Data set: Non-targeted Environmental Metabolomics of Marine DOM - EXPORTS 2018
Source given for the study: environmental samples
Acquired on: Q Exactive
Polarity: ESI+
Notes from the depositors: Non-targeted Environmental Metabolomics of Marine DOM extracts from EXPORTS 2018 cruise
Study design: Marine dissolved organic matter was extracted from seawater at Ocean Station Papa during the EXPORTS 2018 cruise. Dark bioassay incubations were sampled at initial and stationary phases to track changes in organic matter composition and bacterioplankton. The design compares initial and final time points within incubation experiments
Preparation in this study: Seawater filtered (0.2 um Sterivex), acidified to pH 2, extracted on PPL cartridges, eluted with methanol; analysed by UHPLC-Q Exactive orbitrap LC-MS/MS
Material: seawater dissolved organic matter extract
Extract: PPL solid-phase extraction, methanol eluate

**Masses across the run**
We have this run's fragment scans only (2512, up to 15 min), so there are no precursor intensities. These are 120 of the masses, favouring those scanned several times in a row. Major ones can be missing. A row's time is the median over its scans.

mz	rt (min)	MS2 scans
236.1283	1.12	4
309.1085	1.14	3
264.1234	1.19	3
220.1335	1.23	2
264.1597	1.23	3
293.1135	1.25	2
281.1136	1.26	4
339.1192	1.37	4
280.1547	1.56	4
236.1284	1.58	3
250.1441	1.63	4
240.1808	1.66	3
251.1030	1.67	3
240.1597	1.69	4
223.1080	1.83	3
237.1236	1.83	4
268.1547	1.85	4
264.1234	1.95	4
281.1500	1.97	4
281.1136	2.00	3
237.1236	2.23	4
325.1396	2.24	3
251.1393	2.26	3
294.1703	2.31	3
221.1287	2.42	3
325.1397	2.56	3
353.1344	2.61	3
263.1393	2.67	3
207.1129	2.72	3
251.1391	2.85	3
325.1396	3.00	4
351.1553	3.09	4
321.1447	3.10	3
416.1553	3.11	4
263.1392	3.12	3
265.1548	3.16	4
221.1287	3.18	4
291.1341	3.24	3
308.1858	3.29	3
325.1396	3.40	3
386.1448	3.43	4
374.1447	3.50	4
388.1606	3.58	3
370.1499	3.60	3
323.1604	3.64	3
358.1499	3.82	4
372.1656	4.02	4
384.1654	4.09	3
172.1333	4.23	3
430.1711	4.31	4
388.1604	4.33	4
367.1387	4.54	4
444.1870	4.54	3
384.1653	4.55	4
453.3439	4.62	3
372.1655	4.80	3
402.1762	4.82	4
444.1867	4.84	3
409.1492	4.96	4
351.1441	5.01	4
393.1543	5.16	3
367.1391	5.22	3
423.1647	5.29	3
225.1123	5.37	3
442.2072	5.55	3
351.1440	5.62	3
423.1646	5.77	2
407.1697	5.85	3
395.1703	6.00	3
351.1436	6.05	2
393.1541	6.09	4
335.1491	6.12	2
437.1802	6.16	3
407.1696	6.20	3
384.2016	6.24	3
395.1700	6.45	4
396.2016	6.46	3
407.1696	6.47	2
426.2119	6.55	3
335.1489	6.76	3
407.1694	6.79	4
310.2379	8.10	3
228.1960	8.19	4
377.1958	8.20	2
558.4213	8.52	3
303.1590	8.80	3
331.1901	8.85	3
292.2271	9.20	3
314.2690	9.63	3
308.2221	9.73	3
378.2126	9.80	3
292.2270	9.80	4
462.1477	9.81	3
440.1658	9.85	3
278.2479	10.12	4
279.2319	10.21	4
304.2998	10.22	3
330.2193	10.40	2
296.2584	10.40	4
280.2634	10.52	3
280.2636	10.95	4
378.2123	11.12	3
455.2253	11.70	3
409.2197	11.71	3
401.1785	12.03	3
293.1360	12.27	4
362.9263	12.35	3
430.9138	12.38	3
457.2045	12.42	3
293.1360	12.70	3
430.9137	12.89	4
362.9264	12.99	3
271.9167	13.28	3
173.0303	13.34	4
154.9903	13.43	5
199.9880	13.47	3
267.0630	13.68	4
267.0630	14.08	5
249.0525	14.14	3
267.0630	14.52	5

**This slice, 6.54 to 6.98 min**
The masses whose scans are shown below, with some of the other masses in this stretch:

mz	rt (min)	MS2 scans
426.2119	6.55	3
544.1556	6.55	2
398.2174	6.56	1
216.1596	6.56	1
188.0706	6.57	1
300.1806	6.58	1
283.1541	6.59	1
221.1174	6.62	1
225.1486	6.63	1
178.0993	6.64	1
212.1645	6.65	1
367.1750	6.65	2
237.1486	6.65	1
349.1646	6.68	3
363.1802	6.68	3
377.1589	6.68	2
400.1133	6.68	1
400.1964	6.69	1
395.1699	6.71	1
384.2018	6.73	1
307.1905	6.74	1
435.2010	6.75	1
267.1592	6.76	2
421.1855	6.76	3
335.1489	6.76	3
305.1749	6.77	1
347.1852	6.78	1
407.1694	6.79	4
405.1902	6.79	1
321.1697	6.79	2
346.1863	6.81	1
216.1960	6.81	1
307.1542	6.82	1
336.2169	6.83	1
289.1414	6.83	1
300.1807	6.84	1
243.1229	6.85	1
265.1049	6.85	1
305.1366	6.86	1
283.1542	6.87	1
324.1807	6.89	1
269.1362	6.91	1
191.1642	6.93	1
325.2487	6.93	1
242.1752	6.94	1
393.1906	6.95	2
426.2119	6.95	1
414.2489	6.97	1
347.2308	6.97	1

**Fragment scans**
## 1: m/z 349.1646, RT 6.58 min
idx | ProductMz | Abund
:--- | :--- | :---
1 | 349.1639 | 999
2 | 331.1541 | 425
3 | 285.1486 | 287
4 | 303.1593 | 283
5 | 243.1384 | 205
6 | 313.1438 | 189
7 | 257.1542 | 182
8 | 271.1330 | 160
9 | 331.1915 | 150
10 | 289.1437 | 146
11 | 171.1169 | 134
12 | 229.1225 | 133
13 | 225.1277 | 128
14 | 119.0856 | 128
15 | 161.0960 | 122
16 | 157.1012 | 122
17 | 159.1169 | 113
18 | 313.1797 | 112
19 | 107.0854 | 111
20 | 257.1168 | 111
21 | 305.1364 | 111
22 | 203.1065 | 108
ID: The ion is C19H25O6+. Estimated probability 1.00.
Peaks:
  107.0854 = C8H11+
  119.0856 = C9H11+
  157.1012 = C12H13+
  159.1169 = C12H15+
  161.0960 = C11H13O+
  171.1169 = C13H15+
  203.1065 = C13H15O2+
  225.1277 = C16H17O+
  229.1225 = C15H17O2+
  243.1384 = C16H19O2+
  257.1168 = C16H17O3+ (C3H8O3 lost)
  257.1542 = C17H21O2+ (C2H4O4 lost)
  271.1330 = C17H19O3+ (C2H6O3 lost)
  285.1486 = C18H21O3+ (CH2O2 + H2O lost)
  289.1437 = C17H21O4+ (C2H4O2 lost)
  303.1593 = C18H23O4+ (CH2O2 lost)
  313.1438 = C19H21O4+ (2 H2O lost)
  331.1541 = C19H23O5+ (H2O lost)
  349.1639 = C19H25O6+ precursor

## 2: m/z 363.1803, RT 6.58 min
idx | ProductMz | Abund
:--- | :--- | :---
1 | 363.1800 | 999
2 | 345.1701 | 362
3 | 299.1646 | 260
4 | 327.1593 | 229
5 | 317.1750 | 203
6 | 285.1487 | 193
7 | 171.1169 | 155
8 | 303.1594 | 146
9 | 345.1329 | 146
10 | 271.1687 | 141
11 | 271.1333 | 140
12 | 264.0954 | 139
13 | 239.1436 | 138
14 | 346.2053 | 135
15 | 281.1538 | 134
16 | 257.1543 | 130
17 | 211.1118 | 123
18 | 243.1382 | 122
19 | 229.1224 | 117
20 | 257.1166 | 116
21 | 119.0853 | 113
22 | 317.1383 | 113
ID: The ion is C20H27O6+. Estimated probability 1.00.
Peaks:
  119.0853 = C9H11+
  171.1169 = C13H15+
  211.1118 = C15H15O+
  229.1224 = C15H17O2+
  239.1436 = C17H19O+
  243.1382 = C16H19O2+
  257.1166 = C16H17O3+
  257.1543 = C17H21O2+
  271.1333 = C17H19O3+ (C3H8O3 lost)
  271.1687 = C18H23O2+ (C2H4O4 lost)
  281.1538 = C19H21O2+
  285.1487 = C18H21O3+ (C2H6O3 lost)
  299.1646 = C19H23O3+ (CH2O2 + H2O lost)
  303.1594 = C18H23O4+ (C2H4O2 lost)
  317.1383 = C18H21O5+ (C2H6O lost)
  317.1750 = C19H25O4+ (CH2O2 lost)
  327.1593 = C20H23O4+ (2 H2O lost)
  345.1701 = C20H25O5+ (H2O lost)
  363.1800 = C20H27O6+ precursor

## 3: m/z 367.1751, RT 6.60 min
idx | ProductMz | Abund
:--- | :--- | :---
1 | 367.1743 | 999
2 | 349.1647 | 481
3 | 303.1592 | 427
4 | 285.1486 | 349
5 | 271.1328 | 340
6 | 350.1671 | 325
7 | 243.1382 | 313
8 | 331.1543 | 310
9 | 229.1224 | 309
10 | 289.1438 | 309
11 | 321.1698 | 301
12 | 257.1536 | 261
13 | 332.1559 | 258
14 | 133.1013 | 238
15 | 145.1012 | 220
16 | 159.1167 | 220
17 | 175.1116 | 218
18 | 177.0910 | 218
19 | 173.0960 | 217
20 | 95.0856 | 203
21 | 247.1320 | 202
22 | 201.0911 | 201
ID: The ion is C19H27O7+. Estimated probability 1.00.
Peaks:
  95.0856 = C7H11+
  133.1013 = C10H13+
  145.1012 = C11H13+
  159.1167 = C12H15+
  173.0960 = C12H13O+
  175.1116 = C12H15O+
  177.0910 = C11H13O2+
  201.0911 = C13H13O2+
  229.1224 = C15H17O2+
  243.1382 = C16H19O2+
  247.1320 = C15H19O3+
  257.1536 = C17H21O2+
  271.1328 = C17H19O3+
  285.1486 = C18H21O3+
  289.1438 = C17H21O4+ (C2H6O3 lost)
  303.1592 = C18H23O4+ (CH2O2 + H2O lost)
  321.1698 = C18H25O5+ (CH2O2 lost)
  331.1543 = C19H23O5+ (2 H2O lost)
  349.1647 = C19H25O6+ (H2O lost)
  367.1743 = C19H27O7+ precursor

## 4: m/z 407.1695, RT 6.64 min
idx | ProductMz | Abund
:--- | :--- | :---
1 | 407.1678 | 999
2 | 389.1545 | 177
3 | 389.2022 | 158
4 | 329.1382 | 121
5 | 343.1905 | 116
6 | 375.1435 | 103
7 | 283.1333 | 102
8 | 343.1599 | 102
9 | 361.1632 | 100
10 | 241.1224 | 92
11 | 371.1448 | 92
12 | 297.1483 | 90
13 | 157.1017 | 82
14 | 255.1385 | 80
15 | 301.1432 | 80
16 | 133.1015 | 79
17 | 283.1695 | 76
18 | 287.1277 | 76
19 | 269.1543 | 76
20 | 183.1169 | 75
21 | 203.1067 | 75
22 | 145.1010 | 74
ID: Likely formula C21H26O8 ([M+H]+, ion C21H27O8+). Estimated probability 0.75.
Peaks:
  133.1015 = C10H13+
  145.1010 = C11H13+
  157.1017 = C12H13+
  183.1169 = C14H15+
  203.1067 = C13H15O2+
  241.1224 = C16H17O2+
  255.1385 = C17H19O2+
  269.1543 = C18H21O2+
  283.1333 = C18H19O3+
  283.1695 = C19H23O2+
  287.1277 = C17H19O4+
  297.1483 = C19H21O3+
  301.1432 = C18H21O4+
  329.1382 = C19H21O5+ (C2H6O3 lost)
  375.1435 = C20H23O7+ (CH4O lost)
  407.1678 = C21H27O8+ precursor

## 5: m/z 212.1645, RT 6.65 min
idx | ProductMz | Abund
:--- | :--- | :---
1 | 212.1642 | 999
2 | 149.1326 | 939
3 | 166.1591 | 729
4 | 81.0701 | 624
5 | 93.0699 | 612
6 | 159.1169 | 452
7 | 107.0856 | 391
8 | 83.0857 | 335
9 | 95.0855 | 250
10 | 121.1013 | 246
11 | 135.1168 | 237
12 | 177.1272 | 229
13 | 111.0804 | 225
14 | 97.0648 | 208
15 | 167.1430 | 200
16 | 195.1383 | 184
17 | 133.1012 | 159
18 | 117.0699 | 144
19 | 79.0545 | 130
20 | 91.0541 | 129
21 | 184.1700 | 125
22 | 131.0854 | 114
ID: The ion is C12H22NO2+. Estimated probability 1.00.
Peaks:
  79.0545 = C6H7+
  81.0701 = C6H9+
  83.0857 = C6H11+
  91.0541 = C7H7+
  93.0699 = C7H9+
  95.0855 = C7H11+
  97.0648 = C6H9O+
  107.0856 = C8H11+
  111.0804 = C7H11O+
  117.0699 = C9H9+
  121.1013 = C9H13+ (C3H9NO2 lost)
  131.0854 = C10H11+
  133.1012 = C10H13+
  135.1168 = C10H15+ (C2H7NO2 lost)
  149.1326 = C11H17+ (CH5NO2 lost)
  159.1169 = C12H15+ (2 H2O + NH3 lost)
  166.1591 = C11H20N+ (CH2O2 lost)
  167.1430 = C11H19O+ (CH3NO lost)
  177.1272 = C12H17O+ (H2O + NH3 lost)
  184.1700 = C11H22NO+ (CO lost)
  195.1383 = C12H19O2+ (NH3 lost)
  212.1642 = C12H22NO2+ precursor

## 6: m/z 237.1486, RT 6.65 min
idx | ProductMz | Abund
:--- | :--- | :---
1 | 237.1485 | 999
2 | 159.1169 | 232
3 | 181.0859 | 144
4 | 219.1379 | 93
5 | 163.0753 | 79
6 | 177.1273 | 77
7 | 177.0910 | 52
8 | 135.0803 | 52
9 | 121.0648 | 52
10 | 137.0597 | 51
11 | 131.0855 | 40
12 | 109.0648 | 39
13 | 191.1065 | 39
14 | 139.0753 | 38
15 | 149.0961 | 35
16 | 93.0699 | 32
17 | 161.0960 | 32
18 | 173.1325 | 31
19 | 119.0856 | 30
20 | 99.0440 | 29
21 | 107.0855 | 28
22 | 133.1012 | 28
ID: Likely formula C14H20O3 ([M+H]+, ion C14H21O3+). Estimated probability 0.90.
Peaks:
  93.0699 = C7H9+
  99.0440 = C5H7O2+
  107.0855 = C8H11+
  109.0648 = C7H9O+
  119.0856 = C9H11+
  121.0648 = C8H9O+
  131.0855 = C10H11+
  133.1012 = C10H13+
  135.0803 = C9H11O+
  137.0597 = C8H9O2+
  139.0753 = C8H11O2+ (C6H10O lost)
  149.0961 = C10H13O+ (C4H8O2 lost)
  159.1169 = C12H15+ (C2H6O3 lost)
  161.0960 = C11H13O+ (C3H8O2 lost)
  163.0753 = C10H11O2+ (C4H10O lost)
  173.1325 = C13H17+ (CH2O2 + H2O lost)
  177.0910 = C11H13O2+ (C3H8O lost)
  177.1273 = C12H17O+ (C2H4O2 lost)
  181.0859 = C10H13O3+ (C4H8 lost)
  191.1065 = C12H15O2+ (C2H6O lost)
  219.1379 = C14H19O2+ (H2O lost)
  237.1485 = C14H21O3+ precursor

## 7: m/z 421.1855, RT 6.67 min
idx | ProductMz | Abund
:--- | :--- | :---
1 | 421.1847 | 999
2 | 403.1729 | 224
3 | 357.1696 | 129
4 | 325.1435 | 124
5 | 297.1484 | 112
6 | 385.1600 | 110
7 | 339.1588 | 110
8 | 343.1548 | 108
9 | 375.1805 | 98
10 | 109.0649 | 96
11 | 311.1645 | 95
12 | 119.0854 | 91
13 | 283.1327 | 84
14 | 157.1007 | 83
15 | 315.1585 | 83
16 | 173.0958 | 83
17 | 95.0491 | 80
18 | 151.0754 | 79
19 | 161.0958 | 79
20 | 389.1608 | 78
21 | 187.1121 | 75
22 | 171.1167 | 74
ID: Likely formula C22H28O8 ([M+H]+, ion C22H29O8+). A better scan would help confirm this. Estimated probability 0.84.
Peaks:
  95.0491 = C6H7O+
  109.0649 = C7H9O+
  119.0854 = C9H11+
  151.0754 = C9H11O2+
  157.1007 = C12H13+
  161.0958 = C11H13O+
  171.1167 = C13H15+
  173.0958 = C12H13O+
  187.1121 = C13H15O+
  283.1327 = C18H19O3+
  297.1484 = C19H21O3+
  311.1645 = C20H23O3+
  315.1585 = C19H23O4+
  325.1435 = C20H21O4+
  339.1588 = C21H23O4+
  343.1548 = C20H23O5+ (C2H6O3 lost)
  357.1696 = C21H25O5+ (CH2O2 + H2O lost)
  375.1805 = C21H27O6+ (CH2O2 lost)
  389.1608 = C21H25O7+ (CH4O lost)
  421.1847 = C22H29O8+ precursor

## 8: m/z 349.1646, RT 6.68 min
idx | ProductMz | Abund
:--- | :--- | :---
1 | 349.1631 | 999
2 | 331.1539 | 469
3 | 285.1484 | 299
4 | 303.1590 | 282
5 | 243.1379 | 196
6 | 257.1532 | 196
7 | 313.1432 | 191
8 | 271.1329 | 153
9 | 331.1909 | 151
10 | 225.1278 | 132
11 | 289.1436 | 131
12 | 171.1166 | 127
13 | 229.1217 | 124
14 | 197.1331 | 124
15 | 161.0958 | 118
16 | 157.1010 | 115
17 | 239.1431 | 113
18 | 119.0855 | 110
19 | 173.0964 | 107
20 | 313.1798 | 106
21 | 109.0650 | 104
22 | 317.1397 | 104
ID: The ion is C19H25O6+. Estimated probability 1.00.
Peaks:
  109.0650 = C7H9O+
  119.0855 = C9H11+
  157.1010 = C12H13+
  161.0958 = C11H13O+
  171.1166 = C13H15+
  173.0964 = C12H13O+
  197.1331 = C15H17+
  225.1278 = C16H17O+
  229.1217 = C15H17O2+
  239.1431 = C17H19O+
  243.1379 = C16H19O2+
  257.1532 = C17H21O2+ (C2H4O4 lost)
  271.1329 = C17H19O3+ (C2H6O3 lost)
  285.1484 = C18H21O3+ (CH2O2 + H2O lost)
  289.1436 = C17H21O4+ (C2H4O2 lost)
  303.1590 = C18H23O4+ (CH2O2 lost)
  313.1432 = C19H21O4+ (2 H2O lost)
  331.1539 = C19H23O5+ (H2O lost)
  349.1631 = C19H25O6+ precursor

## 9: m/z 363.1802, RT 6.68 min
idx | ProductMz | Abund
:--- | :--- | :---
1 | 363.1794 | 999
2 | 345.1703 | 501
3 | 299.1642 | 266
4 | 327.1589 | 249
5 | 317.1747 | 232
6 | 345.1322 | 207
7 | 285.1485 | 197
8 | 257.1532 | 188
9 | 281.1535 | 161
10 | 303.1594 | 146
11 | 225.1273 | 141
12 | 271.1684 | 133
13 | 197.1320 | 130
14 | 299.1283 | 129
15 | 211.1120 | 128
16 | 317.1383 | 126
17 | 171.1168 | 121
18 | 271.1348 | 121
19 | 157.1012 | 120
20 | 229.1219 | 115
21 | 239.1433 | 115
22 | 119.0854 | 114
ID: The ion is C20H27O6+. Estimated probability 1.00.
Peaks:
  119.0854 = C9H11+
  157.1012 = C12H13+
  171.1168 = C13H15+
  197.1320 = C15H17+
  211.1120 = C15H15O+
  225.1273 = C16H17O+
  229.1219 = C15H17O2+
  239.1433 = C17H19O+
  257.1532 = C17H21O2+
  271.1684 = C18H23O2+ (C2H4O4 lost)
  281.1535 = C19H21O2+
  285.1485 = C18H21O3+ (C2H6O3 lost)
  299.1283 = C18H19O4+
  299.1642 = C19H23O3+ (CH2O2 + H2O lost)
  303.1594 = C18H23O4+ (C2H4O2 lost)
  317.1383 = C18H21O5+ (C2H6O lost)
  317.1747 = C19H25O4+ (CH2O2 lost)
  327.1589 = C20H23O4+ (2 H2O lost)
  345.1703 = C20H25O5+ (H2O lost)
  363.1794 = C20H27O6+ precursor

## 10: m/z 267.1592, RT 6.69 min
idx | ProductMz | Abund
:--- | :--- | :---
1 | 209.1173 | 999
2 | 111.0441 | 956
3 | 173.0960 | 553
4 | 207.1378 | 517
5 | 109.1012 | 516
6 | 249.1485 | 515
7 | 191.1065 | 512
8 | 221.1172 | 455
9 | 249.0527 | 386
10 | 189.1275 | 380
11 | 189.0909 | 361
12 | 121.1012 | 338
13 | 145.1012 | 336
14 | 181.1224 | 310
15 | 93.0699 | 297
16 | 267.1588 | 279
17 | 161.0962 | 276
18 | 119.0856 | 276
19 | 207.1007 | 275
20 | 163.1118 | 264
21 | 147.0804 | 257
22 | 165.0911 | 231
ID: The ion is C15H23O4+. Estimated probability 1.00.
Peaks:
  93.0699 = C7H9+
  109.1012 = C8H13+
  111.0441 = C6H7O2+
  119.0856 = C9H11+
  121.1012 = C9H13+
  145.1012 = C11H13+
  147.0804 = C10H11O+
  161.0962 = C11H13O+
  163.1118 = C11H15O+
  165.0911 = C10H13O2+
  173.0960 = C12H13O+
  181.1224 = C11H17O2+ (C4H6O2 lost)
  189.0909 = C12H13O2+
  189.1275 = C13H17O+ (C2H6O3 lost)
  191.1065 = C12H15O2+ (C3H8O2 lost)
  207.1007 = C12H15O3+ (C3H8O lost)
  207.1378 = C13H19O2+ (C2H4O2 lost)
  209.1173 = C12H17O3+ (C3H6O lost)
  221.1172 = C13H17O3+ (C2H6O lost)
  249.1485 = C15H21O3+ (H2O lost)
  267.1588 = C15H23O4+ precursor

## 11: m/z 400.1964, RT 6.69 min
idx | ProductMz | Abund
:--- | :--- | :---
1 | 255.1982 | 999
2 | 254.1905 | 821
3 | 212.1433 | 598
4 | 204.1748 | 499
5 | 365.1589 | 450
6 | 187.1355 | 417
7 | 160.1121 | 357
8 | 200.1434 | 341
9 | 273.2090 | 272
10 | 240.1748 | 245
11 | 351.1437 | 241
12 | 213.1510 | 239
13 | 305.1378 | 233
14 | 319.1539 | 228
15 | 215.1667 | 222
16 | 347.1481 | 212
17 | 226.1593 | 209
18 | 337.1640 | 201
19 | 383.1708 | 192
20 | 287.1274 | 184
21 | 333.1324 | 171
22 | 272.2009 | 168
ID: The ion is C19H30NO8+. Estimated probability 0.99.
Peaks:
  160.1121 = C11H14N+
  187.1355 = C13H17N+•
  200.1434 = C14H18N+
  204.1748 = C14H22N+
  212.1433 = C15H18N+
  213.1510 = C15H19N+•
  215.1667 = C15H21N+•
  226.1593 = C16H20N+
  240.1748 = C17H22N+
  254.1905 = C18H24N+
  287.1274 = C17H19O4+
  305.1378 = C17H21O5+
  319.1539 = C18H23O5+
  333.1324 = C18H21O6+
  337.1640 = C18H25O6+ (CH5NO2 lost)
  347.1481 = C19H23O6+ (2 H2O + NH3 lost)
  351.1437 = C18H23O7+
  365.1589 = C19H25O7+ (H2O + NH3 lost)
  383.1708 = C19H27O8+ (NH3 lost)

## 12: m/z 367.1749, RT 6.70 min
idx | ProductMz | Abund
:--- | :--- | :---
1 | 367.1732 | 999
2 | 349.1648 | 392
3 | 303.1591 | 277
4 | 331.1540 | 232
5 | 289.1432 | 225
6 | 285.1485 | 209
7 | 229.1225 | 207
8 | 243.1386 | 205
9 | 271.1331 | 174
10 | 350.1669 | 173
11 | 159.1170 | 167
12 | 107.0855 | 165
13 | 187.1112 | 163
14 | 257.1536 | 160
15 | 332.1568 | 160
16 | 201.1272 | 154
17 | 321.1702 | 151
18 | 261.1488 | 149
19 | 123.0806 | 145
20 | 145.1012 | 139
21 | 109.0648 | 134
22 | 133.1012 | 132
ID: The ion is C19H27O7+. Estimated probability 1.00.
Peaks:
  107.0855 = C8H11+
  109.0648 = C7H9O+
  133.1012 = C10H13+
  145.1012 = C11H13+
  159.1170 = C12H15+
  187.1112 = C13H15O+
  201.1272 = C14H17O+
  229.1225 = C15H17O2+
  243.1386 = C16H19O2+
  257.1536 = C17H21O2+
  261.1488 = C16H21O3+
  271.1331 = C17H19O3+
  285.1485 = C18H21O3+
  289.1432 = C17H21O4+ (C2H6O3 lost)
  303.1591 = C18H23O4+ (CH2O2 + H2O lost)
  321.1702 = C18H25O5+ (CH2O2 lost)
  331.1540 = C19H23O5+ (2 H2O lost)
  349.1648 = C19H25O6+ (H2O lost)
  367.1732 = C19H27O7+ precursor

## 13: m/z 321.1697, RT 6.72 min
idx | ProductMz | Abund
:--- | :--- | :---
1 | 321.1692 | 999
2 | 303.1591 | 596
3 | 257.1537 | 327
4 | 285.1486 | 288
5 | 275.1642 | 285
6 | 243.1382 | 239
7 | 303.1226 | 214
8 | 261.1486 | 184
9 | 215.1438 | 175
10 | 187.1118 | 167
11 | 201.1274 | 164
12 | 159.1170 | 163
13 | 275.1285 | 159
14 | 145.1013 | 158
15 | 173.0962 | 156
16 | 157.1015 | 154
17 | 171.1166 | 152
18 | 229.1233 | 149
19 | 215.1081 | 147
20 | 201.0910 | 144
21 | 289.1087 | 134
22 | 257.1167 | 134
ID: The ion is C18H25O5+. Estimated probability 1.00.
Peaks:
  145.1013 = C11H13+
  157.1015 = C12H13+
  159.1170 = C12H15+
  171.1166 = C13H15+
  173.0962 = C12H13O+
  187.1118 = C13H15O+
  201.0910 = C13H13O2+
  201.1274 = C14H17O+
  215.1438 = C15H19O+
  229.1233 = C15H17O2+ (C3H8O3 lost)
  243.1382 = C16H19O2+ (C2H6O3 lost)
  257.1167 = C16H17O3+
  257.1537 = C17H21O2+ (CH2O2 + H2O lost)
  261.1486 = C16H21O3+ (C2H4O2 lost)
  275.1285 = C16H19O4+ (C2H6O lost)
  275.1642 = C17H23O3+ (CH2O2 lost)
  285.1486 = C18H21O3+ (2 H2O lost)
  303.1591 = C18H23O4+ (H2O lost)
  321.1692 = C18H25O5+ precursor

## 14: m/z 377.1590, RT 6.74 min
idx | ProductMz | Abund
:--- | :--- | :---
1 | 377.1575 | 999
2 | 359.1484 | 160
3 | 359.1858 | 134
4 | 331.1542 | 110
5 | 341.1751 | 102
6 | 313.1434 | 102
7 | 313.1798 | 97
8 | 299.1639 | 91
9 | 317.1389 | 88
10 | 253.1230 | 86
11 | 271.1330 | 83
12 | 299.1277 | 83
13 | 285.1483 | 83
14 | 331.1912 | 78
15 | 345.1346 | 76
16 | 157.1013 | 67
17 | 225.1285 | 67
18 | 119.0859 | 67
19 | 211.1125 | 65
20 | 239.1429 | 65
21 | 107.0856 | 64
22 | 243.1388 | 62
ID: Likely formula C20H24O7 ([M+H]+, ion C20H25O7+). Estimated probability 0.88.
Peaks:
  107.0856 = C8H11+
  119.0859 = C9H11+
  157.1013 = C12H13+
  211.1125 = C15H15O+
  225.1285 = C16H17O+
  239.1429 = C17H19O+
  243.1388 = C16H19O2+
  253.1230 = C17H17O2+
  271.1330 = C17H19O3+
  285.1483 = C18H21O3+ (C2H4O4 lost)
  299.1277 = C18H19O4+ (C2H6O3 lost)
  299.1639 = C19H23O3+ (CH2O4 lost)
  313.1434 = C19H21O4+ (CH2O2 + H2O lost)
  317.1389 = C18H21O5+ (C2H4O2 lost)
  331.1542 = C19H23O5+ (CH2O2 lost)
  359.1484 = C20H23O6+ (H2O lost)
  377.1575 = C20H25O7+ precursor

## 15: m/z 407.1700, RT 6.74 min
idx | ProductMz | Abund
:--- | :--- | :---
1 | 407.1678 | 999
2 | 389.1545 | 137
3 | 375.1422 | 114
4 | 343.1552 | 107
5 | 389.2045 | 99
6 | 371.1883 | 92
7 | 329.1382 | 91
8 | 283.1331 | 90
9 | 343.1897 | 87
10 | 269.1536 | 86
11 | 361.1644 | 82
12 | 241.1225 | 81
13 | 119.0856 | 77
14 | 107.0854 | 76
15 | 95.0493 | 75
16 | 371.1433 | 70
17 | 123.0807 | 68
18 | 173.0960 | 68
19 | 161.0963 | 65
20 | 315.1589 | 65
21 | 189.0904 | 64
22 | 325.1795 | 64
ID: Likely formula C21H26O8 ([M+H]+, ion C21H27O8+). Estimated probability 0.81.
Peaks:
  95.0493 = C6H7O+
  107.0854 = C8H11+
  119.0856 = C9H11+
  161.0963 = C11H13O+
  173.0960 = C12H13O+
  189.0904 = C12H13O2+
  241.1225 = C16H17O2+
  269.1536 = C18H21O2+
  283.1331 = C18H19O3+
  315.1589 = C19H23O4+ (C2H4O4 lost)
  329.1382 = C19H21O5+ (C2H6O3 lost)
  343.1552 = C20H23O5+ (CH2O2 + H2O lost)
  361.1644 = C20H25O6+ (CH2O2 lost)
  407.1678 = C21H27O8+ precursor

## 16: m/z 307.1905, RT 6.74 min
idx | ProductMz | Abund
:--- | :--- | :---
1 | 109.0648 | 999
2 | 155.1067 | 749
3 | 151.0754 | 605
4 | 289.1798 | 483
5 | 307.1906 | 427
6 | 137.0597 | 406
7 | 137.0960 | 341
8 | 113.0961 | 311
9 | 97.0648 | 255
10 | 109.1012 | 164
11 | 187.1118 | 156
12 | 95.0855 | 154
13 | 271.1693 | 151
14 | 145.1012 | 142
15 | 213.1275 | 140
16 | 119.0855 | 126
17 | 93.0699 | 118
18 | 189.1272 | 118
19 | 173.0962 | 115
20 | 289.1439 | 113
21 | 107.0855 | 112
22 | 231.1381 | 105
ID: The ion is C18H27O4+. Estimated probability 1.00.
Peaks:
  93.0699 = C7H9+
  95.0855 = C7H11+
  97.0648 = C6H9O+
  107.0855 = C8H11+
  109.0648 = C7H9O+
  109.1012 = C8H13+
  113.0961 = C7H13O+
  119.0855 = C9H11+
  137.0597 = C8H9O2+
  137.0960 = C9H13O+
  145.1012 = C11H13+
  151.0754 = C9H11O2+
  155.1067 = C9H15O2+
  173.0962 = C12H13O+
  187.1118 = C13H15O+
  189.1272 = C13H17O+
  213.1275 = C15H17O+
  231.1381 = C15H19O2+ (C3H8O2 lost)
  271.1693 = C18H23O2+ (2 H2O lost)
  289.1798 = C18H25O3+ (H2O lost)
  307.1906 = C18H27O4+ precursor

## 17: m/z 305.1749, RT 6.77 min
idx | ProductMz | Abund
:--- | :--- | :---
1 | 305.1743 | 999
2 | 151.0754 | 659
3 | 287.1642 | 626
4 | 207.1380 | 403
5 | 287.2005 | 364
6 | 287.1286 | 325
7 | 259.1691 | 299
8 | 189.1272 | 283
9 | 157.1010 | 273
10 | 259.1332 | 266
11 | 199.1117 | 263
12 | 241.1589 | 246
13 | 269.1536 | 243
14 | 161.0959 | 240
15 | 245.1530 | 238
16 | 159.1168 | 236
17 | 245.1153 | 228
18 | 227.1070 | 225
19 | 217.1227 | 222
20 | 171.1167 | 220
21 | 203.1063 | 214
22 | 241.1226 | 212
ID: Best ion formula, uncertain: C18H25O4+. Estimated probability 0.81.
Peaks:
  151.0754 = C9H11O2+
  157.1010 = C12H13+
  159.1168 = C12H15+
  161.0959 = C11H13O+
  171.1167 = C13H15+
  189.1272 = C13H17O+
  199.1117 = C14H15O+
  203.1063 = C13H15O2+
  207.1380 = C13H19O2+ (C5H6O2 lost)
  217.1227 = C14H17O2+ (C4H8O2 lost)
  227.1070 = C15H15O2+
  241.1226 = C16H17O2+
  241.1589 = C17H21O+ (CH2O2 + H2O lost)
  245.1530 = C16H21O2+ (C2H4O2 lost)
  259.1332 = C16H19O3+ (C2H6O lost)
  259.1691 = C17H23O2+ (CH2O2 lost)
  269.1536 = C18H21O2+ (2 H2O lost)
  287.1642 = C18H23O3+ (H2O lost)
  305.1743 = C18H25O4+ precursor

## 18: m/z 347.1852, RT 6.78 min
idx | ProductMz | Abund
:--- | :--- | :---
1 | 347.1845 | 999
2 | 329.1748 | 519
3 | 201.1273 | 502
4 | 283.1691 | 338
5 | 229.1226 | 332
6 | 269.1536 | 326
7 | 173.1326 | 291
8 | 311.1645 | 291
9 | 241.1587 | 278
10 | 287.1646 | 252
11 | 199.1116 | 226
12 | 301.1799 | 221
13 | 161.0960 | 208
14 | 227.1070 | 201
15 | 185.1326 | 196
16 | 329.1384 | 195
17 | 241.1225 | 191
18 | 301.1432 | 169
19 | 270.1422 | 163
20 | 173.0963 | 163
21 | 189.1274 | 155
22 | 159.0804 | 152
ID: The ion is C20H27O5+. Estimated probability 1.00.
Peaks:
  159.0804 = C11H11O+
  161.0960 = C11H13O+
  173.0963 = C12H13O+
  173.1326 = C13H17+
  185.1326 = C14H17+
  189.1274 = C13H17O+
  199.1116 = C14H15O+
  201.1273 = C14H17O+
  227.1070 = C15H15O2+
  229.1226 = C15H17O2+
  241.1225 = C16H17O2+
  241.1587 = C17H21O+
  269.1536 = C18H21O2+ (C2H6O3 lost)
  283.1691 = C19H23O2+ (CH2O2 + H2O lost)
  287.1646 = C18H23O3+ (C2H4O2 lost)
  301.1432 = C18H21O4+ (C2H6O lost)
  301.1799 = C19H25O3+ (CH2O2 lost)
  311.1645 = C20H23O3+ (2 H2O lost)
  329.1748 = C20H25O4+ (H2O lost)
  347.1845 = C20H27O5+ precursor

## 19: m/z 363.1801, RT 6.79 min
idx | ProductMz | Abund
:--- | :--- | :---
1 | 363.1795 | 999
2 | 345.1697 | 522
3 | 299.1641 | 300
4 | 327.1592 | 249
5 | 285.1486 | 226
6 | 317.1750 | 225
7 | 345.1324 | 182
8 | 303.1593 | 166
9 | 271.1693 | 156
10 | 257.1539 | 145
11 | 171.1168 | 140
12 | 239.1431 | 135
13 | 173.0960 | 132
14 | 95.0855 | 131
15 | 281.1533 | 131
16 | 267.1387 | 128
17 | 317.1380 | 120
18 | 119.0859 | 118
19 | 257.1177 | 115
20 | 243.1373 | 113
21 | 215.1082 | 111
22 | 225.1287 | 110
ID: Likely formula C20H26O6 ([M+H]+, ion C20H27O6+). Estimated probability 0.93.
Peaks:
  95.0855 = C7H11+
  119.0859 = C9H11+
  171.1168 = C13H15+
  173.0960 = C12H13O+
  239.1431 = C17H19O+
  243.1373 = C16H19O2+
  257.1177 = C16H17O3+
  257.1539 = C17H21O2+
  267.1387 = C18H19O2+
  271.1693 = C18H23O2+ (C2H4O4 lost)
  281.1533 = C19H21O2+
  285.1486 = C18H21O3+ (C2H6O3 lost)
  299.1641 = C19H23O3+ (CH2O2 + H2O lost)
  303.1593 = C18H23O4+ (C2H4O2 lost)
  317.1380 = C18H21O5+ (C2H6O lost)
  317.1750 = C19H25O4+ (CH2O2 lost)
  327.1592 = C20H23O4+ (2 H2O lost)
  345.1697 = C20H25O5+ (H2O lost)
  363.1795 = C20H27O6+ precursor

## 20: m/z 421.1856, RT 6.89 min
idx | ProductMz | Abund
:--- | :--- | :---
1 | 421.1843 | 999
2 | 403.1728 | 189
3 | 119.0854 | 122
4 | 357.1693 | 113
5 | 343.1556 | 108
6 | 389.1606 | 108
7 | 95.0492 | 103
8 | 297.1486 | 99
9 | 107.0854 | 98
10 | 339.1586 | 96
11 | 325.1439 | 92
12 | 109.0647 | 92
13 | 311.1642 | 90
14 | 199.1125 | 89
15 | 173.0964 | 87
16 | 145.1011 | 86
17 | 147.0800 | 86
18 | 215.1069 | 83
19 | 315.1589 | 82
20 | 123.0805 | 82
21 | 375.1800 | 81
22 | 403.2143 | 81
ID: Likely formula C22H28O8 ([M+H]+, ion C22H29O8+). Estimated probability 0.83.
Peaks:
  95.0492 = C6H7O+
  107.0854 = C8H11+
  109.0647 = C7H9O+
  119.0854 = C9H11+
  145.1011 = C11H13+
  147.0800 = C10H11O+
  173.0964 = C12H13O+
  199.1125 = C14H15O+
  215.1069 = C14H15O2+
  297.1486 = C19H21O3+
  311.1642 = C20H23O3+
  315.1589 = C19H23O4+
  325.1439 = C20H21O4+
  339.1586 = C21H23O4+
  357.1693 = C21H25O5+ (CH2O2 + H2O lost)
  375.1800 = C21H27O6+ (CH2O2 lost)
  389.1606 = C21H25O7+ (CH4O lost)
  421.1843 = C22H29O8+ precursor

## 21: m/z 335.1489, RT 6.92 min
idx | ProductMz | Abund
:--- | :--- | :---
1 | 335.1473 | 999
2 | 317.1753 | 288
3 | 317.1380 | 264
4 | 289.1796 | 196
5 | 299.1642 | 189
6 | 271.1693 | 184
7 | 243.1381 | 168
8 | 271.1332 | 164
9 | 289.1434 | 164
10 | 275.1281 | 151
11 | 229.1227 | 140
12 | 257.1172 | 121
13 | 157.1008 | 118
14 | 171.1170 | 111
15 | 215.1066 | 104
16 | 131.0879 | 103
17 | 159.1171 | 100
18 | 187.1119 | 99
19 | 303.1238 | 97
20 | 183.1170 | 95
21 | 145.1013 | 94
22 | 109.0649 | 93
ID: The ion is C18H23O6+. Estimated probability 0.99.
Peaks:
  109.0649 = C7H9O+
  145.1013 = C11H13+
  157.1008 = C12H13+
  159.1171 = C12H15+
  171.1170 = C13H15+
  183.1170 = C14H15+
  187.1119 = C13H15O+
  215.1066 = C14H15O2+
  229.1227 = C15H17O2+
  243.1381 = C16H19O2+ (C2H4O4 lost)
  257.1172 = C16H17O3+ (C2H6O3 lost)
  271.1332 = C17H19O3+ (CH2O2 + H2O lost)
  275.1281 = C16H19O4+ (C2H4O2 lost)
  289.1434 = C17H21O4+ (CH2O2 lost)
  303.1238 = C17H19O5+ (CH4O lost)
  317.1380 = C18H21O5+ (H2O lost)
  335.1473 = C18H23O6+ precursor

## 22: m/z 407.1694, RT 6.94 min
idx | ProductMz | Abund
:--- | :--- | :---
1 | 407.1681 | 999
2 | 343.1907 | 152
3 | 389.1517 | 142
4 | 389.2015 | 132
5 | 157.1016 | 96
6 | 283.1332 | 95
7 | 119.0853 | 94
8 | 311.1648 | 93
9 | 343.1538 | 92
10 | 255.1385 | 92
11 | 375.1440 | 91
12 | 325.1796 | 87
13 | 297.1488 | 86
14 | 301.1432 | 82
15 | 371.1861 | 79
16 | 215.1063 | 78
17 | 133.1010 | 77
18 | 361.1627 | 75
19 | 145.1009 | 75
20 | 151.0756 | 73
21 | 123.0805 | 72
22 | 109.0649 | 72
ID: Best ion formula, uncertain: C21H27O8+. Estimated probability 0.56.
Peaks:
  109.0649 = C7H9O+
  119.0853 = C9H11+
  133.1010 = C10H13+
  145.1009 = C11H13+
  151.0756 = C9H11O2+
  157.1016 = C12H13+
  215.1063 = C14H15O2+
  255.1385 = C17H19O2+
  283.1332 = C18H19O3+
  297.1488 = C19H21O3+
  301.1432 = C18H21O4+
  311.1648 = C20H23O3+ (CH4O5 lost)
  343.1538 = C20H23O5+ (CH2O2 + H2O lost)
  375.1440 = C20H23O7+ (CH4O lost)
  407.1681 = C21H27O8+ precursor

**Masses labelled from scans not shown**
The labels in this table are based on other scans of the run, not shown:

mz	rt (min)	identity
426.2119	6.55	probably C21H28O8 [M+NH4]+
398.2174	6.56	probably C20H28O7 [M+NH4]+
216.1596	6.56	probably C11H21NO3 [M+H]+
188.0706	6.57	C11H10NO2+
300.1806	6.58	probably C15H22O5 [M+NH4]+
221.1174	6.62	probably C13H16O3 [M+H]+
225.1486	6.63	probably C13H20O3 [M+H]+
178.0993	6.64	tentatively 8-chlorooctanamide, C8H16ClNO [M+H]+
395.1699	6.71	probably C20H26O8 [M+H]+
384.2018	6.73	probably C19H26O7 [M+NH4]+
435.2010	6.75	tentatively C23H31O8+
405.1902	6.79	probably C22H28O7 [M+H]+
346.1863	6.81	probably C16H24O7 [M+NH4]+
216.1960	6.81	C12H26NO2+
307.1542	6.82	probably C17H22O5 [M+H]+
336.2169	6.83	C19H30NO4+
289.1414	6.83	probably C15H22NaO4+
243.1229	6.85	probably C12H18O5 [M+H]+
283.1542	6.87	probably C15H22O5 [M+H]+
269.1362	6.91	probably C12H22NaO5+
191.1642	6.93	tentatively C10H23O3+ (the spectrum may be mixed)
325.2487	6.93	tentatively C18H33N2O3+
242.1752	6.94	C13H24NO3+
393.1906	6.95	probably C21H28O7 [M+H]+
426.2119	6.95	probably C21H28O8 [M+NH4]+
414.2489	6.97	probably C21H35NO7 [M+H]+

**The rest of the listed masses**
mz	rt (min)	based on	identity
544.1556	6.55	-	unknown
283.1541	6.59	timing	probably [M+H]+ of the molecule that gives 300.1806 (C15H22O5)
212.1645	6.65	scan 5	C12H22NO2+
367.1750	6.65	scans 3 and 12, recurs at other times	C19H27O7+ (perhaps background, or a peak's tail)
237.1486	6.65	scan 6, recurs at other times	probably C14H20O3 [M+H]+ (perhaps background, or a peak's tail)
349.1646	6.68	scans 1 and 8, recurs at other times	C19H25O6+ (perhaps background, or a peak's tail)
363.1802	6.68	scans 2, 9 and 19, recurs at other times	probably C20H26O6 [M+H]+ (perhaps background, or a peak's tail)
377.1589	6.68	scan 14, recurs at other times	probably C20H24O7 [M+H]+ (perhaps background, or a peak's tail)
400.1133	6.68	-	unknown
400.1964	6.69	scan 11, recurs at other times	C19H30NO8+ (perhaps background, or a peak's tail)
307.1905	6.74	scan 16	C18H27O4+
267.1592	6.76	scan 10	C15H23O4+
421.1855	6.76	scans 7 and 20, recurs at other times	probably C22H28O8 [M+H]+ (perhaps background, or a peak's tail)
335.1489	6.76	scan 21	C18H23O6+
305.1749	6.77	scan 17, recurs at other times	tentatively C18H25O4+ (perhaps background, or a peak's tail)
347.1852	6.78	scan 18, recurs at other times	C20H27O5+ (perhaps background, or a peak's tail)
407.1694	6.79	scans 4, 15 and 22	probably C21H26O8 [M+H]+
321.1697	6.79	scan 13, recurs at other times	C18H25O5+ (perhaps background, or a peak's tail)
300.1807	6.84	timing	probably [M+NH4]+ of the molecule that gives 283.1542 (C15H22O5)
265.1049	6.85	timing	probably [M+Na]+ of the molecule that gives 243.1229 (C12H18O5)
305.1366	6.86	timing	probably [M+Na]+ of the molecule that gives 283.1542 (C15H22O5)
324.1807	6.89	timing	probably [M+NH4]+ of the molecule that gives 307.1542 (C17H22O5)
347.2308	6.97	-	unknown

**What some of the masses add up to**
- At 6.58 min, 2 masses probably come from one molecule, C15H22O5: 300.1806 [M+NH4]+ and 283.1541 [M+H]+.
- At 6.82 min, 2 masses probably come from one molecule, C17H22O5: 307.1542 [M+H]+ and 324.1807 [M+NH4]+.
- At 6.85 min, 2 masses probably come from one molecule, C12H18O5: 243.1229 [M+H]+ and 265.1049 [M+Na]+.
- At 6.87 min, 3 masses probably come from one molecule, C15H22O5: 283.1542 [M+H]+, 305.1366 [M+Na]+ and 300.1807 [M+NH4]+.